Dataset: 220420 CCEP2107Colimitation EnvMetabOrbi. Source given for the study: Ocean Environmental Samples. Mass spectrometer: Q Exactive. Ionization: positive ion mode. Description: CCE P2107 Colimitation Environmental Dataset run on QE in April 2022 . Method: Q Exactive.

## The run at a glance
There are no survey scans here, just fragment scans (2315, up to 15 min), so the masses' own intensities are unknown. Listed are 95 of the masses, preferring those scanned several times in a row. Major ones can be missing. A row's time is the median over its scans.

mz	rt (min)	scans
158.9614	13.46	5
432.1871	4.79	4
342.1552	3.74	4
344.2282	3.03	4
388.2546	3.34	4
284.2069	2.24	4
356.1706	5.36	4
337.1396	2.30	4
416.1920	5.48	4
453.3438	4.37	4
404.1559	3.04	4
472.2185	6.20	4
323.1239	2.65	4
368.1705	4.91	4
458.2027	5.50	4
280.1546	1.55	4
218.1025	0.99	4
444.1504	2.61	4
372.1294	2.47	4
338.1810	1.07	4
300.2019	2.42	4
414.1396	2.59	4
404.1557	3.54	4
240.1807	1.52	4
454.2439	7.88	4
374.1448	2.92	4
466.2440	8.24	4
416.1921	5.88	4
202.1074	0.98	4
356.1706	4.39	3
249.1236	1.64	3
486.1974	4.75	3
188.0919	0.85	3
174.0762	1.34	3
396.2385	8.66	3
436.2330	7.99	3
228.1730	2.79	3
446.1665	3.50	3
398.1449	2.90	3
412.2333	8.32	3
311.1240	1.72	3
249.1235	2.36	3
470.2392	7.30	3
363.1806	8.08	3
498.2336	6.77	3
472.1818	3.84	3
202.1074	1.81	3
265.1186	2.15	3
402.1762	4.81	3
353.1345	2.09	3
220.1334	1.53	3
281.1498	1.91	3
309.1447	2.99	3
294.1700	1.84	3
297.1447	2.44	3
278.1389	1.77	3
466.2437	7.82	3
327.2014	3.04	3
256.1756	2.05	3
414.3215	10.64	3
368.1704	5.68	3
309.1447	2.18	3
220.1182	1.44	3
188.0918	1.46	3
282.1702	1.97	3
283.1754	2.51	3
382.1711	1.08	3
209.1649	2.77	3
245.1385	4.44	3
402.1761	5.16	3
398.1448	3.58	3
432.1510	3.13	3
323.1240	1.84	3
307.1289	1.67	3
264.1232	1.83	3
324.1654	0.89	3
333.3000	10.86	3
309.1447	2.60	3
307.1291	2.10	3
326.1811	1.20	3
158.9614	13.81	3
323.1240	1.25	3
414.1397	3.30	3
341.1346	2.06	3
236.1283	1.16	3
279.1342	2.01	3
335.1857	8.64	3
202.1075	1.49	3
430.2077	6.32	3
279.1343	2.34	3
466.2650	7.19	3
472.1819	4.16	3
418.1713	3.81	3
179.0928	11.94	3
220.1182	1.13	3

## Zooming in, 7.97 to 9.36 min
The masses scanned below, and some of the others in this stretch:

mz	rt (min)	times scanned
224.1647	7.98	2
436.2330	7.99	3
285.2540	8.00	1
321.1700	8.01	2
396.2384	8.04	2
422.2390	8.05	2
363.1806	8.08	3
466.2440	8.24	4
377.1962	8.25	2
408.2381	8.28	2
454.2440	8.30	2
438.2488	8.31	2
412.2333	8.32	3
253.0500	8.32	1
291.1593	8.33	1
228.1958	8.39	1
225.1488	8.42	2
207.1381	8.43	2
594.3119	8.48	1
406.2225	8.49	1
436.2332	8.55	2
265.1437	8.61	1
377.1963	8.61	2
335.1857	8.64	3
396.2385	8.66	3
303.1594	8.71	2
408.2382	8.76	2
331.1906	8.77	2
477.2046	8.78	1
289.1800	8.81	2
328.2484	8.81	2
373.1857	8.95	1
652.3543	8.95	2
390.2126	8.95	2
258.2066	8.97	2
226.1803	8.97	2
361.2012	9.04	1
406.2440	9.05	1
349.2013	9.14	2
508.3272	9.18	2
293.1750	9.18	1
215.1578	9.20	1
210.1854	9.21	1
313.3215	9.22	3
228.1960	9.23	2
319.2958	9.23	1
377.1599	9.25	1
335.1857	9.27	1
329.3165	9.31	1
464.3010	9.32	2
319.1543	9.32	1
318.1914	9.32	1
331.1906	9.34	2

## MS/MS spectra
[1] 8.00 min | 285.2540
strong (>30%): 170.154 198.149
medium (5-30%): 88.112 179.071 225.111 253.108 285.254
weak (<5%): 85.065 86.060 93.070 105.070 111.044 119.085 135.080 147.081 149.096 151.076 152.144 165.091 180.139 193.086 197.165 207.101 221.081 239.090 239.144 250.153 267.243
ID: C16H33N2O2+; most likely C16H32N2O2 as [M+H]+. No structure assigned. Confidence 0.86.
Peak assignments: 88.112 = C5H14N+ (loss of C11H19NO2) | 170.154 = C10H20NO+ (loss of C6H13NO) | 197.165 = C11H21N2O+ (loss of C5H12O) | 198.149 = C11H20NO2+ (loss of C5H13N) | 285.254 = C16H33N2O2+ precursor

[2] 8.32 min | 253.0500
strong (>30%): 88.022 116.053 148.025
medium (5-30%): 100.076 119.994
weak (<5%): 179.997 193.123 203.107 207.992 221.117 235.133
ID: C8H17N2OS3+; most likely C8H16N2OS3 as [M+H]+. No structure assigned. Confidence 0.98.
Chance of each structure for C8H16N2OS3 [M+H]+: CCN(CC)C(=S)SSC(=O)N(C)C (in silico) 0.07 | CCN(CC)C(=O)SSC(=S)N(C)C (in silico) 0.06 | something else 0.87
Peak assignments: 88.022 = C3H6NS+ (loss of C5H11NOS2) | 100.076 = C5H10NO+ (loss of C3H7NS3) | 116.053 = C5H10NS+ (loss of C3H7NOS2) | 119.994 = C3H6NS2+ (loss of C5H11NOS) | 148.025 = C5H10NS2+ (loss of C3H7NOS)

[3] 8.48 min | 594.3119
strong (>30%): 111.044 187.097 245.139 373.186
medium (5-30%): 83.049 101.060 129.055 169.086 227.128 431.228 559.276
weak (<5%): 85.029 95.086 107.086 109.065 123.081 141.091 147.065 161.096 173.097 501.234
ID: C27H48NO13+; most likely C27H44O13 as [M+NH4]+. No structure assigned. Confidence 0.98. Likely class: Carboxylic acids and derivatives.
Peak assignments: 83.049 = C5H7O+ | 101.060 = C5H9O2+ | 111.044 = C6H7O2+ | 129.055 = C6H9O3+ | 169.086 = C9H13O3+ | 187.097 = C9H15O4+ | 227.128 = C12H19O4+ | 245.139 = C12H21O5+ | 373.186 = C18H29O8+ | 431.228 = C21H35O9+ (loss of C6H13NO4) | 559.276 = C27H43O12+ (loss of H2O + NH3)

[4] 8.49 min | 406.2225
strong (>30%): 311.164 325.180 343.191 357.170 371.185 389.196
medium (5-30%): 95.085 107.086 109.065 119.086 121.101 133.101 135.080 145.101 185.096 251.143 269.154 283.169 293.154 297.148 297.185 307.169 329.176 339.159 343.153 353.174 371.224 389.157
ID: C22H32NO6+; most likely C22H28O6 as [M+NH4]+. No structure assigned. Confidence 0.97.
Peak assignments: 95.085 = C7H11+ | 107.086 = C8H11+ | 109.065 = C7H9O+ | 119.086 = C9H11+ | 121.101 = C9H13+ | 133.101 = C10H13+ | 135.080 = C9H11O+ | 145.101 = C11H13+ | 185.096 = C13H13O+ | 269.154 = C18H21O2+ (loss of C4H11NO4) | 283.169 = C19H23O2+ (loss of C3H9NO4) | 293.154 = C20H21O2+ | 297.148 = C19H21O3+ | 297.185 = C20H25O2+ (loss of C2H7NO4) | 311.164 = C20H23O3+ | 325.180 = C21H25O3+ | 329.176 = C20H25O4+ (loss of C2H7NO2) | 339.159 = C21H23O4+ | 343.191 = C21H27O4+ (loss of CH5NO2) | 353.174 = C22H25O4+ (loss of 2 H2O + NH3) | 357.170 = C21H25O5+ | 371.185 = C22H27O5+ (loss of H2O + NH3) | 389.196 = C22H29O6+ (loss of NH3)

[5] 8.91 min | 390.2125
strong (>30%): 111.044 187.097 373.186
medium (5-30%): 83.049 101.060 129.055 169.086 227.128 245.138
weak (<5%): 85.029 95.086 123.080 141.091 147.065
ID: The ion is C18H32NO8+. Confidence 1.00. Likely class: Carboxylic acids and derivatives.
Peak assignments: 83.049 = C5H7O+ | 101.060 = C5H9O2+ | 111.044 = C6H7O2+ | 129.055 = C6H9O3+ | 169.086 = C9H13O3+ | 187.097 = C9H15O4+ | 227.128 = C12H19O4+ (loss of C6H13NO4) | 245.138 = C12H21O5+ (loss of C6H11NO3) | 373.186 = C18H29O8+ (loss of NH3)

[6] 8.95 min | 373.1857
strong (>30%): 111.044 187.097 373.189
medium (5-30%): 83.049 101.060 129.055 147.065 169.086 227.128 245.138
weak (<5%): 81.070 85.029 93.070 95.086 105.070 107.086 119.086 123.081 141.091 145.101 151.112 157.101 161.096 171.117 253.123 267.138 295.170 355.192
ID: The ion is C18H29O8+. Confidence 0.96.
Peak assignments: 83.049 = C5H7O+ | 95.086 = C7H11+ | 101.060 = C5H9O2+ | 111.044 = C6H7O2+ | 129.055 = C6H9O3+ | 147.065 = C6H11O4+ | 169.086 = C9H13O3+ | 187.097 = C9H15O4+ (loss of C9H14O4) | 227.128 = C12H19O4+ (loss of C6H10O4) | 245.138 = C12H21O5+ (loss of C6H8O3) | 373.189 = C18H29O8+ precursor

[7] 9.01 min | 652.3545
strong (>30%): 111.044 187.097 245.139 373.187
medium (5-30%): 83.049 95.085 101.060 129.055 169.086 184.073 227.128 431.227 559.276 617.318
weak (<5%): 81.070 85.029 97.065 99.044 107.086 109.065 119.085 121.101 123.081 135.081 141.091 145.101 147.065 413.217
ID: C30H54NO14+; most likely C30H50O14 as [M+NH4]+. No structure assigned. Confidence 0.92. Likely class: Carboxylic acids and derivatives.
Peak assignments: 83.049 = C5H7O+ | 85.029 = C4H5O2+ | 95.085 = C7H11+ | 101.060 = C5H9O2+ | 111.044 = C6H7O2+ | 129.055 = C6H9O3+ | 147.065 = C6H11O4+ | 169.086 = C9H13O3+ | 187.097 = C9H15O4+ | 227.128 = C12H19O4+ | 245.139 = C12H21O5+ | 373.187 = C18H29O8+ | 559.276 = C27H43O12+ | 617.318 = C30H49O13+ (loss of H2O + NH3)

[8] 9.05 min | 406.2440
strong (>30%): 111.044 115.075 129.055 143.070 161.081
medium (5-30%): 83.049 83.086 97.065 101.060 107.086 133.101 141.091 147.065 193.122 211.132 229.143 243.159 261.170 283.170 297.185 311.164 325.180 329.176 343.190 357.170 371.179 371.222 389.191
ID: C19H36NO8+; most likely C19H32O8 as [M+NH4]+. No structure assigned. Confidence 0.95.
Peak assignments: 83.049 = C5H7O+ | 83.086 = C6H11+ | 97.065 = C6H9O+ | 101.060 = C5H9O2+ | 107.086 = C8H11+ | 111.044 = C6H7O2+ | 115.075 = C6H11O2+ | 129.055 = C6H9O3+ | 133.101 = C10H13+ | 141.091 = C8H13O2+ | 143.070 = C7H11O3+ | 147.065 = C6H11O4+ | 161.081 = C7H13O4+ | 193.122 = C12H17O2+ | 211.132 = C12H19O3+ (loss of C7H17NO5) | 229.143 = C12H21O4+ (loss of C7H15NO4) | 243.159 = C13H23O4+ (loss of C6H13NO4) | 261.170 = C13H25O5+ (loss of C6H11NO3)

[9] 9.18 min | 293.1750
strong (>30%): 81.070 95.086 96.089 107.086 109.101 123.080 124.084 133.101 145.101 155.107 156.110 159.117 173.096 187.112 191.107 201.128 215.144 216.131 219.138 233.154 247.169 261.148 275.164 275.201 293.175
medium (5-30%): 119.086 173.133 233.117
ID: The ion is C17H25O4+. Confidence 0.99.
Peak assignments: 81.070 = C6H9+ | 95.086 = C7H11+ (loss of C10H14O4) | 107.086 = C8H11+ (loss of C9H14O4) | 109.101 = C8H13+ (loss of C9H12O4) | 119.086 = C9H11+ (loss of C8H14O4) | 123.080 = C8H11O+ (loss of C9H14O3) | 133.101 = C10H13+ (loss of C7H12O4) | 145.101 = C11H13+ (loss of C6H12O4) | 155.107 = C9H15O2+ (loss of C8H10O2) | 159.117 = C12H15+ (loss of C5H10O4) | 173.096 = C12H13O+ (loss of C5H12O3) | 173.133 = C13H17+ (loss of C4H8O4) | 187.112 = C13H15O+ (loss of C4H10O3) | 191.107 = C12H15O2+ (loss of C5H10O2) | 201.128 = C14H17O+ (loss of C3H8O3) | 215.144 = C15H19O+ (loss of C2H6O3) | 219.138 = C14H19O2+ (loss of C3H6O2) | 233.117 = C14H17O3+ (loss of C3H8O) | 233.154 = C15H21O2+ (loss of C2H4O2) | 247.169 = C16H23O2+ (loss of CH2O2) | 261.148 = C16H21O3+ (loss of CH4O) | 275.164 = C17H23O3+ (loss of H2O) | 293.175 = C17H25O4+ precursor

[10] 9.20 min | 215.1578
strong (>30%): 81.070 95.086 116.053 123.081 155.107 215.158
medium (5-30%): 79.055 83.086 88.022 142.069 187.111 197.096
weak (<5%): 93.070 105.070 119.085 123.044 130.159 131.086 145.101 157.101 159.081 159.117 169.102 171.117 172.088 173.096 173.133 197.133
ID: C11H23N2S+; most likely C11H22N2S as [M+H]+. No structure assigned. Confidence 0.75.
Chance of each structure for C11H22N2S [M+H]+: 3-cyclohexyl-1,1-diethylthiourea, CCN(CC)C(=S)NC1CCCCC1 0.10 | something else 0.90
Peak assignments: 79.055 = C6H7+ | 81.070 = C6H9+ (loss of C5H14N2S) | 83.086 = C6H11+ (loss of C5H12N2S) | 88.022 = C3H6NS+ (loss of C8H17N) | 95.086 = C7H11+ (loss of C4H12N2S) | 116.053 = C5H10NS+ (loss of C6H13N) | 142.069 = C7H12NS+ (loss of C4H11N) | 215.158 = C11H23N2S+ precursor

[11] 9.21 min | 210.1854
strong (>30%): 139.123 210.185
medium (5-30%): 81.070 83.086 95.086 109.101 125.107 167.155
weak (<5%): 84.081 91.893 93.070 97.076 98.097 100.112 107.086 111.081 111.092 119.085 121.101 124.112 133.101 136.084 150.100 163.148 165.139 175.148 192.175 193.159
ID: Ion formula probably C13H24NO+.

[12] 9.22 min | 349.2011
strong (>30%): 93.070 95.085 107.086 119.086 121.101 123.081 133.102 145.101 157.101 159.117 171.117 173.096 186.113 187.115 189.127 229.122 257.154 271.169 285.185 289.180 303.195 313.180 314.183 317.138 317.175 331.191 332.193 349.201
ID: C20H29O5+; most likely C20H28O5 as [M+H]+. No structure assigned. Confidence 0.85.
Peak assignments: 93.070 = C7H9+ | 95.085 = C7H11+ | 107.086 = C8H11+ | 119.086 = C9H11+ | 121.101 = C9H13+ | 123.081 = C8H11O+ | 133.102 = C10H13+ | 145.101 = C11H13+ | 157.101 = C12H13+ (loss of C8H16O5) | 159.117 = C12H15+ (loss of C8H14O5) | 171.117 = C13H15+ (loss of C7H14O5) | 173.096 = C12H13O+ (loss of C8H16O4) | 189.127 = C13H17O+ (loss of C7H12O4) | 229.122 = C15H17O2+ (loss of C5H12O3) | 257.154 = C17H21O2+ (loss of C3H8O3) | 271.169 = C18H23O2+ (loss of C2H6O3) | 285.185 = C19H25O2+ (loss of CH2O2 + H2O) | 289.180 = C18H25O3+ (loss of C2H4O2) | 303.195 = C19H27O3+ (loss of CH2O2) | 313.180 = C20H25O3+ (loss of 2 H2O) | 317.175 = C19H25O4+ (loss of CH4O) | 331.191 = C20H27O4+ (loss of H2O) | 349.201 = C20H29O5+ precursor

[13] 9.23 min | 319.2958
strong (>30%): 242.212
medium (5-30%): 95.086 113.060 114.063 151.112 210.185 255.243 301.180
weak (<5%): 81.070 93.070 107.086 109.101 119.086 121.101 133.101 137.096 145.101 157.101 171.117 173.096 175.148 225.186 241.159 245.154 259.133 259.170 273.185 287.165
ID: Fragments with one fitting formula: 113.060 C6H9O2+, 95.086 C7H11+. Formula candidates: C17H39N2O3+ 0.11.

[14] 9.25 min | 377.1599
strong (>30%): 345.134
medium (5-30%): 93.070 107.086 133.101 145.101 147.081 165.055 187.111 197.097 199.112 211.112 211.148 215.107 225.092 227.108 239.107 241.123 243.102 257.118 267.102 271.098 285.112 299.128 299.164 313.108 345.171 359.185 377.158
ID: C20H25O7+; most likely C20H24O7 as [M+H]+. No structure assigned. Confidence 0.89.
Peak assignments: 93.070 = C7H9+ | 107.086 = C8H11+ | 133.101 = C10H13+ | 145.101 = C11H13+ | 147.081 = C10H11O+ | 165.055 = C9H9O3+ | 187.111 = C13H15O+ (loss of C7H10O6) | 197.097 = C14H13O+ (loss of C6H12O6) | 199.112 = C14H15O+ (loss of C6H10O6) | 211.112 = C15H15O+ (loss of C5H10O6) | 211.148 = C16H19+ (loss of C4H6O7) | 215.107 = C14H15O2+ (loss of C6H10O5) | 225.092 = C15H13O2+ (loss of C5H12O5) | 239.107 = C16H15O2+ (loss of C4H10O5) | 241.123 = C16H17O2+ (loss of C4H8O5) | 243.102 = C15H15O3+ (loss of C5H10O4) | 257.118 = C16H17O3+ (loss of C4H8O4) | 267.102 = C17H15O3+ | 271.098 = C16H15O4+ (loss of C4H10O3) | 285.112 = C17H17O4+ (loss of C3H8O3) | 299.128 = C18H19O4+ (loss of C2H6O3) | 299.164 = C19H23O3+ (loss of CH2O4) | 313.108 = C18H17O5+ | 345.134 = C19H21O6+ (loss of CH4O) | 377.158 = C20H25O7+ precursor

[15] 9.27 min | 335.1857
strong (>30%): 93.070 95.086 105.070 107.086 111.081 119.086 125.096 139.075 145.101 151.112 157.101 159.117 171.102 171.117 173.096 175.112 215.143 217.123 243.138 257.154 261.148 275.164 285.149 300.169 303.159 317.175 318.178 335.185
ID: C19H27O5+; most likely C19H26O5 as [M+H]+. No structure assigned. Confidence 0.71.
Peak assignments: 93.070 = C7H9+ | 95.086 = C7H11+ | 105.070 = C8H9+ | 107.086 = C8H11+ | 111.081 = C7H11O+ | 119.086 = C9H11+ | 125.096 = C8H13O+ | 139.075 = C8H11O2+ (loss of C11H16O3) | 145.101 = C11H13+ (loss of C8H14O5) | 151.112 = C10H15O+ (loss of C9H12O4) | 157.101 = C12H13+ (loss of C7H14O5) | 159.117 = C12H15+ (loss of C7H12O5) | 171.102 = C9H15O3+ (loss of C10H12O2) | 171.117 = C13H15+ (loss of C6H12O5) | 173.096 = C12H13O+ (loss of C7H14O4) | 175.112 = C12H15O+ (loss of C7H12O4) | 215.143 = C15H19O+ (loss of C4H8O4) | 217.123 = C14H17O2+ (loss of C5H10O3) | 243.138 = C16H19O2+ (loss of C3H8O3) | 257.154 = C17H21O2+ (loss of C2H6O3) | 261.148 = C16H21O3+ (loss of C3H6O2) | 275.164 = C17H23O3+ (loss of C2H4O2) | 285.149 = C18H21O3+ | 303.159 = C18H23O4+ (loss of CH4O) | 317.175 = C19H25O4+ (loss of H2O) | 335.185 = C19H27O5+ precursor

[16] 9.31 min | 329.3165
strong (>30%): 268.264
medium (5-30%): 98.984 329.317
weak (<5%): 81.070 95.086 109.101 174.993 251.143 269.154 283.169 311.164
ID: Tentatively N,N-dimethyl-3-(tetradecanoylamino)propan-1-amine oxide, CCCCCCCCCCCCCC(=O)NCCC[N+](C)(C)[O-] or a related isomer (C19H40N2O2, [M+H]+). Confidence 0.57. Likely class: Fatty Acyls.
Peak assignments: 268.264 = C17H34NO+ (loss of C2H7NO) | 329.317 = C19H41N2O2+ precursor

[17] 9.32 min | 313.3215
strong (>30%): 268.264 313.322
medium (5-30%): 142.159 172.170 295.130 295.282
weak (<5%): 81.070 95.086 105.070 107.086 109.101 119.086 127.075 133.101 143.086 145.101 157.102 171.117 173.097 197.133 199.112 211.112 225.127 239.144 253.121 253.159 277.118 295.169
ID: Tentatively N-[3-(dimethylamino)propyl]tetradecanamide, CCCCCCCCCCCCCC(=O)NCCCN(C)C or a related isomer (C19H40N2O, [M+H]+). Confidence 0.59. Likely class: Fatty Acyls.
Peak assignments: 81.070 = C6H9+ | 95.086 = C7H11+ | 142.159 = C9H20N+ (loss of C10H21NO) | 172.170 = C10H22NO+ (loss of C9H19N) | 268.264 = C17H34NO+ (loss of C2H7N) | 313.322 = C19H41N2O+ precursor

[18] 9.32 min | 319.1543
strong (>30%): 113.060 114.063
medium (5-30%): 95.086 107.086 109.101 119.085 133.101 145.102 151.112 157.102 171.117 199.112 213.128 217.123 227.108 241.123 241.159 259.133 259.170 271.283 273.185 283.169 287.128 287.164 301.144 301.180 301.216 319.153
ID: Ion formula probably C18H23O5+. Confidence 0.77.
Peak assignments: 95.086 = C7H11+ | 107.086 = C8H11+ | 109.101 = C8H13+ | 113.060 = C6H9O2+ | 119.085 = C9H11+ | 133.101 = C10H13+ (loss of C8H10O5) | 145.102 = C11H13+ (loss of C7H10O5) | 151.112 = C10H15O+ (loss of C8H8O4) | 157.102 = C12H13+ (loss of C6H10O5) | 171.117 = C13H15+ (loss of C5H8O5) | 199.112 = C14H15O+ (loss of C4H8O4) | 213.128 = C15H17O+ (loss of C3H6O4) | 217.123 = C14H17O2+ (loss of C4H6O3) | 227.108 = C15H15O2+ (loss of C3H8O3) | 241.123 = C16H17O2+ (loss of C2H6O3) | 241.159 = C17H21O+ (loss of CH2O4) | 259.133 = C16H19O3+ (loss of C2H4O2) | 287.128 = C17H19O4+ (loss of CH4O) | 301.144 = C18H21O4+ (loss of H2O) | 319.153 = C18H23O5+ precursor

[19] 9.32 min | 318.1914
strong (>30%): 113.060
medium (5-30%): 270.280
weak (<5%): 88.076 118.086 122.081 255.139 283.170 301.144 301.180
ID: Ion formula probably C15H28NO6+. Confidence 0.57.
Peak assignments: 113.060 = C6H9O2+

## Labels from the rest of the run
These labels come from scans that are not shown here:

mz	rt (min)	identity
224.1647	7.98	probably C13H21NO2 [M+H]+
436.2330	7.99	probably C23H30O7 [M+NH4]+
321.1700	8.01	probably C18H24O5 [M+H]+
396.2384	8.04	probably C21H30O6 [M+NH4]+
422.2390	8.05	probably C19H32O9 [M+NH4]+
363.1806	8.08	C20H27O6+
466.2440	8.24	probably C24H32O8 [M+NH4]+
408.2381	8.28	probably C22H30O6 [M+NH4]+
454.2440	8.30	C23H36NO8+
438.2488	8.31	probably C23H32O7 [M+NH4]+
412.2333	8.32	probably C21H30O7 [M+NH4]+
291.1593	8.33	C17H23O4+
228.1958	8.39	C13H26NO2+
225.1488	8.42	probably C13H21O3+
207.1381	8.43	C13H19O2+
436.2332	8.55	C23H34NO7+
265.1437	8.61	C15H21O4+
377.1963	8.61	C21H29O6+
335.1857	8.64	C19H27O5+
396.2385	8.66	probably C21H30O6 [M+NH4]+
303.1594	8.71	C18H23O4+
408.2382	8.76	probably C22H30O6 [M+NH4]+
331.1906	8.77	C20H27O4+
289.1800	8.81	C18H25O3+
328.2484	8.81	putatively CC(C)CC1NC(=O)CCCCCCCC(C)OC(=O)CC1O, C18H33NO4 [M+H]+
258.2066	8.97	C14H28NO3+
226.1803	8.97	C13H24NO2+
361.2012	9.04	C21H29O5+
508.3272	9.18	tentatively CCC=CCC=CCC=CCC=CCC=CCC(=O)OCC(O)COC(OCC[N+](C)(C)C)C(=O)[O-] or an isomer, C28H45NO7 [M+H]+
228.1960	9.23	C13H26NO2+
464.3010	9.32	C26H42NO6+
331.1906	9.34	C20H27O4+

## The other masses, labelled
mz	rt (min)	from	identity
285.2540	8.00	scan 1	probably C16H32N2O2 [M+H]+
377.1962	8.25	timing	probably [M+H-H2O]+ of the molecule that gives 412.2333 (C21H30O7)
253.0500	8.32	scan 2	probably C8H16N2OS3 [M+H]+
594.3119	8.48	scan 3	probably C27H44O13 [M+NH4]+
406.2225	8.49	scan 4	probably C22H28O6 [M+NH4]+
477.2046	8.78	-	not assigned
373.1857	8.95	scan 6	C18H29O8+
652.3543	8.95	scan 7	probably C30H50O14 [M+NH4]+
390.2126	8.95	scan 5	C18H32NO8+
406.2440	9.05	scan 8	probably C19H32O8 [M+NH4]+
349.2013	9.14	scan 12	probably C20H28O5 [M+H]+
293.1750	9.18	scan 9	C17H25O4+
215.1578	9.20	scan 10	probably C11H22N2S [M+H]+
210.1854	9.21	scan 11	tentatively C13H24NO+
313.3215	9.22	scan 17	tentatively N-[3-(dimethylamino)propyl]tetradecanamide or an isomer, C19H40N2O [M+H]+, usually a lab contaminant
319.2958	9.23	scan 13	not assigned
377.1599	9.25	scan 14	probably C20H24O7 [M+H]+
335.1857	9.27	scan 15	probably C19H26O5 [M+H]+
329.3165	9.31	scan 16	tentatively N,N-dimethyl-3-(tetradecanoylamino)propan-1-amine oxide or an isomer, C19H40N2O2 [M+H]+, usually a lab contaminant
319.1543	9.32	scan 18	tentatively C18H23O5+
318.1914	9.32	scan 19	tentatively C15H28NO6+

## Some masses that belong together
- At 8.32 min, 2 masses probably come from one molecule, C21H30O7: 412.2333 [M+NH4]+ and 377.1962 [M+H-H2O]+.